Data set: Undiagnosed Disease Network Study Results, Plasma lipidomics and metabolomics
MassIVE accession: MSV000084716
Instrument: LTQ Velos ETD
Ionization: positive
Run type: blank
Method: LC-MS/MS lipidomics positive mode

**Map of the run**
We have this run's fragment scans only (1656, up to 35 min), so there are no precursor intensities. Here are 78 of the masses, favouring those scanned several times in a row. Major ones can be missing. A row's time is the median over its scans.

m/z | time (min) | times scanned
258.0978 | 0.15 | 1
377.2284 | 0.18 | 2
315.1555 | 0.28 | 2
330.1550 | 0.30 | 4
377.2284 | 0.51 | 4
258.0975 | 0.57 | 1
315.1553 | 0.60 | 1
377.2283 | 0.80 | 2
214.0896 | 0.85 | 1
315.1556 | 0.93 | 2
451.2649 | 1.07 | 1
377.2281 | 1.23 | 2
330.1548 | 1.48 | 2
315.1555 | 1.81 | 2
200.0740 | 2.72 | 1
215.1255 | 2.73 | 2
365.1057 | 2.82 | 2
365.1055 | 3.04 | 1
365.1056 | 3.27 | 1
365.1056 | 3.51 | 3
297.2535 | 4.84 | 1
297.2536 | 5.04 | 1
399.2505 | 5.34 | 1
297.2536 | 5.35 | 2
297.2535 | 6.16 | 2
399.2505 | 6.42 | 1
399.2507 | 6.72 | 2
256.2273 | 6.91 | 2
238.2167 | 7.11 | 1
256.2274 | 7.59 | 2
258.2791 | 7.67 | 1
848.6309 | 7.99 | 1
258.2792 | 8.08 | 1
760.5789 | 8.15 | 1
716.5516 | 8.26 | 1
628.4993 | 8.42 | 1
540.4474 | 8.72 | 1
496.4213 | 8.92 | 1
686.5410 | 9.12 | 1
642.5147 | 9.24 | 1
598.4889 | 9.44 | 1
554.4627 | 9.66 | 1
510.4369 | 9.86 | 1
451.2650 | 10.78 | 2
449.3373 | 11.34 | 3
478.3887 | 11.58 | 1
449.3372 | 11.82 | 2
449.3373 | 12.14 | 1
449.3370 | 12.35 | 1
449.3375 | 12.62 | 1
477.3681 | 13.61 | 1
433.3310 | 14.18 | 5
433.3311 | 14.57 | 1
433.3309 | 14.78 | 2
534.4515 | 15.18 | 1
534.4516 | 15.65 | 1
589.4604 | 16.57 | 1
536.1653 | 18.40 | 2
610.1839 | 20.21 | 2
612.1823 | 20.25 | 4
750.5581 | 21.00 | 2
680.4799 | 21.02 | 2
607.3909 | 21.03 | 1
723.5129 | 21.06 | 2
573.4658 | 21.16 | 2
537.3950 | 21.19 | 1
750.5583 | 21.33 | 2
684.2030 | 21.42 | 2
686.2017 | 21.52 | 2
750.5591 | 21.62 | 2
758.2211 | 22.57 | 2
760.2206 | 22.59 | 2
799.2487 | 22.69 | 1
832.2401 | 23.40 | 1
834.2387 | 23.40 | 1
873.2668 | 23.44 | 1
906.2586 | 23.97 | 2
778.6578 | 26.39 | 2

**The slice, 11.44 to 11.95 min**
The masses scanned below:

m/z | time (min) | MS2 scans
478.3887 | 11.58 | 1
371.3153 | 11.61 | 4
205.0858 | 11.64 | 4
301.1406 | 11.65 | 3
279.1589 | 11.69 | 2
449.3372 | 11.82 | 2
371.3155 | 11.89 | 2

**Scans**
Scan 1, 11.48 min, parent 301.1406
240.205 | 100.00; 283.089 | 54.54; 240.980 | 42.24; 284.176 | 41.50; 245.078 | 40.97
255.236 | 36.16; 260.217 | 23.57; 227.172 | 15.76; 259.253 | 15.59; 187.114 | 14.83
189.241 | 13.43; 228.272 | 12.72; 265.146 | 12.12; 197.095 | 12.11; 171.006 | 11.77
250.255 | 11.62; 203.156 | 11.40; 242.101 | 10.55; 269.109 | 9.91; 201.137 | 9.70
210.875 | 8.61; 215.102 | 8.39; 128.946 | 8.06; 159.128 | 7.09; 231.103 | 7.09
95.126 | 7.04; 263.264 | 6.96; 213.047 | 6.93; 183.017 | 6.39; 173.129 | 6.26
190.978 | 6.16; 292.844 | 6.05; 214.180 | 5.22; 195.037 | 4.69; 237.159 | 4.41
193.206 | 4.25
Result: Best ion formula, uncertain: C16H22NaO4+. Some main peaks are unassigned, so the spectrum may be mixed.

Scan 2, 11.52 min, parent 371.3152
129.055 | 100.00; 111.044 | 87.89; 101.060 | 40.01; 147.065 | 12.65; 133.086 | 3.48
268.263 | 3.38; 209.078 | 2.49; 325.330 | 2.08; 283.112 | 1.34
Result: Tentatively Di(2-ethylhexyl) adipate, CCCCC(CC)COC(=O)CCCCC(=O)OCC(CC)CCCC (C22H42O4, [M+H]+). (p = 0.67). Class: Fatty Acyls.
Candidates for C22H42O4 [M+H]+, with the chance of each: Di(2-ethylhexyl) adipate, CCCCC(CC)COC(=O)CCCCC(=O)OCC(CC)CCCC, p=67%; Dioctyl adipate, CCCCCCCCOC(=O)CCCCC(=O)OCCCCCCCC, p=11%; none of these, p=22%

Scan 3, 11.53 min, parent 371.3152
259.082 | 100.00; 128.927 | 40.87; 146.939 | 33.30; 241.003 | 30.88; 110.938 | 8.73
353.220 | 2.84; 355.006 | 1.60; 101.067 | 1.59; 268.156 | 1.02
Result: The ion is C22H43O4+. A better scan would help confirm this. Some main peaks are unassigned, so the spectrum may be mixed.

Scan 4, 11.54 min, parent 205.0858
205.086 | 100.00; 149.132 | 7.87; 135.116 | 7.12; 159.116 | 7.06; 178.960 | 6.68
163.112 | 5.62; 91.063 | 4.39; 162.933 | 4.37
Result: Best ion formula, uncertain: C12H13O3+. A better scan would help confirm this.

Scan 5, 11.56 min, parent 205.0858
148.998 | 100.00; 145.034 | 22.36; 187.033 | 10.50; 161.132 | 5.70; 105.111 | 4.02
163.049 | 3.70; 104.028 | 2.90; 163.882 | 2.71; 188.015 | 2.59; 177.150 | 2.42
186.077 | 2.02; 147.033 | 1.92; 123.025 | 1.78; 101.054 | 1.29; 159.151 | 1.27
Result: Best ion formula, uncertain: C12H13O3+. A better scan would help confirm this. Some main peaks are unassigned, so the spectrum may be mixed.

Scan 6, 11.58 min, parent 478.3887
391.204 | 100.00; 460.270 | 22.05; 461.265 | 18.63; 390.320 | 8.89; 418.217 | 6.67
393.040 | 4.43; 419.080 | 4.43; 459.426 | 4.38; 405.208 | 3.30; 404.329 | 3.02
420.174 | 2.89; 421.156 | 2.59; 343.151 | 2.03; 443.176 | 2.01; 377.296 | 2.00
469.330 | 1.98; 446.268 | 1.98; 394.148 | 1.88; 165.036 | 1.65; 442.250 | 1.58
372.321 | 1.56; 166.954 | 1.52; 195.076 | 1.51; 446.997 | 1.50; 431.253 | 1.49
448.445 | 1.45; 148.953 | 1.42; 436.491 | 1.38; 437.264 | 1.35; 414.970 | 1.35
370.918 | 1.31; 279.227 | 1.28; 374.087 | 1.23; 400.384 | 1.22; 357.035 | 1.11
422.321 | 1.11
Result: Best ion formula, uncertain: C29H52NO4+. A better scan would help confirm this. Some main peaks are unassigned, so the spectrum may be mixed.

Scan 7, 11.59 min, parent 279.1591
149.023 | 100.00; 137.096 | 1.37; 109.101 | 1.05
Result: [M+H]+ of C16H22O4; a weak lead is Dibutyl phthalate, CCCCOC(=O)c1ccccc1C(=O)OCCCC or something close to it. (p = 0.52)

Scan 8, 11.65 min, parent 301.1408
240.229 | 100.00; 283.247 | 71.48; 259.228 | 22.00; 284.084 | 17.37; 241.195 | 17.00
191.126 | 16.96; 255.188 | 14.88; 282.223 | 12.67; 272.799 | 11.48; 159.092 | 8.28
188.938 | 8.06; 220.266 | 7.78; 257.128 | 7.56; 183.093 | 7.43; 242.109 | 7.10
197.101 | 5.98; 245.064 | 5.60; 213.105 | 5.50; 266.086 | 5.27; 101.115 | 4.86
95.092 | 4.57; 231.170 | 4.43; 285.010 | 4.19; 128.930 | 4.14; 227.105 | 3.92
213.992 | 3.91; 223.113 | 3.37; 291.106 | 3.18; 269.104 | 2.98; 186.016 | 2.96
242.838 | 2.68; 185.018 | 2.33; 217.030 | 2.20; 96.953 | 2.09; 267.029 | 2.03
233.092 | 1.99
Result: Best ion formula, uncertain: C16H22NaO4+. A better scan would help confirm this. Some main peaks are unassigned, so the spectrum may be mixed.

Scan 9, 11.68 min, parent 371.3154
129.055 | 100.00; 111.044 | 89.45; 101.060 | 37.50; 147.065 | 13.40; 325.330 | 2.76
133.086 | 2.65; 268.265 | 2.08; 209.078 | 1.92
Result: Tentatively Di(2-ethylhexyl) adipate, CCCCC(CC)COC(=O)CCCCC(=O)OCC(CC)CCCC (C22H42O4, [M+H]+). (p = 0.67). Class: Fatty Acyls.
Candidates for C22H42O4 [M+H]+, with the chance of each: Di(2-ethylhexyl) adipate, CCCCC(CC)COC(=O)CCCCC(=O)OCC(CC)CCCC, p=67%; Dioctyl adipate, CCCCCCCCOC(=O)CCCCC(=O)OCCCCCCCC, p=11%; none of these, p=22%

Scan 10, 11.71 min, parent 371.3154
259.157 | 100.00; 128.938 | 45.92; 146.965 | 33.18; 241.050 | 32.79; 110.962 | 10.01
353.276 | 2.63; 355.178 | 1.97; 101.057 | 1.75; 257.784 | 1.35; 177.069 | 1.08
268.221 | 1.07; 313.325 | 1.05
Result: The ion is C22H43O4+. A better scan would help confirm this. Some main peaks are unassigned, so the spectrum may be mixed.

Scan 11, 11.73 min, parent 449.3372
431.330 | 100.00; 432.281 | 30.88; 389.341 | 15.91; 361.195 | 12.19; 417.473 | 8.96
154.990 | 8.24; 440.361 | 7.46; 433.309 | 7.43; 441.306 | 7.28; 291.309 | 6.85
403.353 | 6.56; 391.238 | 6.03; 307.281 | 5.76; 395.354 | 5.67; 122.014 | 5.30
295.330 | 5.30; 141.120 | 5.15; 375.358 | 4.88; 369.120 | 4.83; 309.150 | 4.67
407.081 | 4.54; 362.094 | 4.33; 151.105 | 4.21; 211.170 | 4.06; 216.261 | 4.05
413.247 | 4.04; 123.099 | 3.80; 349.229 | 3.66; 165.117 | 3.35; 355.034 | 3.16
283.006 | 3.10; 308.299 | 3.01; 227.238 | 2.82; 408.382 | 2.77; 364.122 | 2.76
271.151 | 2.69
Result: Best ion formula, uncertain: C26H45N2O4+.

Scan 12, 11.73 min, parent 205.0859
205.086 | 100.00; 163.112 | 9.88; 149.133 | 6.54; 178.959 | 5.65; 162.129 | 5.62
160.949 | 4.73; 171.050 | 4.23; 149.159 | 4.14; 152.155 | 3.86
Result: The ion is C12H13O3+. A better scan would help confirm this.

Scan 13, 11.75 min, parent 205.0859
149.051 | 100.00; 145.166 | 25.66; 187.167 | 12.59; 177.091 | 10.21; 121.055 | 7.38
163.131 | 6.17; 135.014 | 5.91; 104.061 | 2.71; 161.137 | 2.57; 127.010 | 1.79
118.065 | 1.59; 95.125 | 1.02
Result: The ion is C12H13O3+. A better scan would help confirm this. Some main peaks are unassigned, so the spectrum may be mixed.

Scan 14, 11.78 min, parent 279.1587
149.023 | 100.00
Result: C16H23O4+; most likely C16H22O4 as [M+H]+. No structure assigned. A better scan would help confirm this. (p = 0.78).
Candidates for C16H22O4 [M+H]+, with the chance of each: Dibutyl phthalate, CCCCOC(=O)c1ccccc1C(=O)OCCCC, p=13%; Octyl hydrogen phthalate, CCCCCCCCOC(=O)c1ccccc1C(=O)O, p=4%; none of these, p=83%

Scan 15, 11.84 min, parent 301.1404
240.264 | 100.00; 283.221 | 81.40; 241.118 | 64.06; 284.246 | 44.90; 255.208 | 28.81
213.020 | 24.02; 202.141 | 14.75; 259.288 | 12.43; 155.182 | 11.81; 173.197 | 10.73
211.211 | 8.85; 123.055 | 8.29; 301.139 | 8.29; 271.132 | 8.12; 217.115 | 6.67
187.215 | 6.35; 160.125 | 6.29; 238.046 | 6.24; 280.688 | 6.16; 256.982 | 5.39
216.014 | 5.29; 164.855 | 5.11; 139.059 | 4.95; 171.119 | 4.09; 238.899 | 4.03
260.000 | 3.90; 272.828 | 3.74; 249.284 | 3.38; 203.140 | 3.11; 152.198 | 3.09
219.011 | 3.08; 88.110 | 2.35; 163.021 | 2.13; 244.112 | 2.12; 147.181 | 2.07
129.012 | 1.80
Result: The ion is C16H22NaO4+. A better scan would help confirm this. Some main peaks are unassigned, so the spectrum may be mixed.

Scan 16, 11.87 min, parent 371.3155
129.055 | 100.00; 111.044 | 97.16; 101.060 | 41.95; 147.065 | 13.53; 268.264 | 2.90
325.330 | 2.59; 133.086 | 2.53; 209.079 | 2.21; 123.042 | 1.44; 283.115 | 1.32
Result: Tentatively Di(2-ethylhexyl) adipate, CCCCC(CC)COC(=O)CCCCC(=O)OCC(CC)CCCC (C22H42O4, [M+H]+). (p = 0.67).
Candidates for C22H42O4 [M+H]+, with the chance of each: Di(2-ethylhexyl) adipate, CCCCC(CC)COC(=O)CCCCC(=O)OCC(CC)CCCC, p=67%; Dioctyl adipate, CCCCCCCCOC(=O)CCCCC(=O)OCCCCCCCC, p=11%; none of these, p=22%

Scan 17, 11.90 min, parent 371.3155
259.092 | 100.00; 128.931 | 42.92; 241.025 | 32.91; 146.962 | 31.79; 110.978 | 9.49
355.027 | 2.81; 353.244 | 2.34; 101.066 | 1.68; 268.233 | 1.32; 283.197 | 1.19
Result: Best ion formula, uncertain: C22H43O4+. Some main peaks are unassigned, so the spectrum may be mixed.

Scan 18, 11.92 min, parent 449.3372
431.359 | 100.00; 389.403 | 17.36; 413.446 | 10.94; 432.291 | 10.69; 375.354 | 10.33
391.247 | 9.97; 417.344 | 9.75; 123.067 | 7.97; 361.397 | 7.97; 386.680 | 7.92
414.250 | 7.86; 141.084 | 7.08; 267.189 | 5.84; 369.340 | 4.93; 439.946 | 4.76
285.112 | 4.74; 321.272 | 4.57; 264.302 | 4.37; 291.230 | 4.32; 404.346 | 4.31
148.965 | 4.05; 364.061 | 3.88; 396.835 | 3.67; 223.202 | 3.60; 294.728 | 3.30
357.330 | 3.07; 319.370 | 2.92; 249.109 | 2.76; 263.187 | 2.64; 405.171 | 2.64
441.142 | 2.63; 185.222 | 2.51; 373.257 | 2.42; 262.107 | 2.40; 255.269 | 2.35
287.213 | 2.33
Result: Best ion formula, uncertain: C26H45N2O4+. A better scan would help confirm this. Some main peaks are unassigned, so the spectrum may be mixed.

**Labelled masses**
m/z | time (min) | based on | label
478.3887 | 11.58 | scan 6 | tentatively C29H52NO4+ (the spectrum may be mixed)
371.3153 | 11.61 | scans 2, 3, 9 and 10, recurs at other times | tentatively Di(2-ethylhexyl) adipate, C22H42O4 [M+H]+, usually a lab contaminant (perhaps background, or a peak's tail)
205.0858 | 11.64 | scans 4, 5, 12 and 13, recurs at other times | tentatively C12H13O3+ (perhaps background, or a peak's tail)
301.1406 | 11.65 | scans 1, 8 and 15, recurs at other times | tentatively C16H22NaO4+ (the spectrum may be mixed) (perhaps background, or a peak's tail)
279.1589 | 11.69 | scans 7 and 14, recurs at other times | tentatively Dibutyl phthalate or an isomer, C16H22O4 [M+H]+, usually a lab contaminant (perhaps background, or a peak's tail)
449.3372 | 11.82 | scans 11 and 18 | tentatively C26H45N2O4+
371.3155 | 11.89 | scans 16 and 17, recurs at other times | tentatively Di(2-ethylhexyl) adipate, C22H42O4 [M+H]+, usually a lab contaminant (perhaps background, or a peak's tail)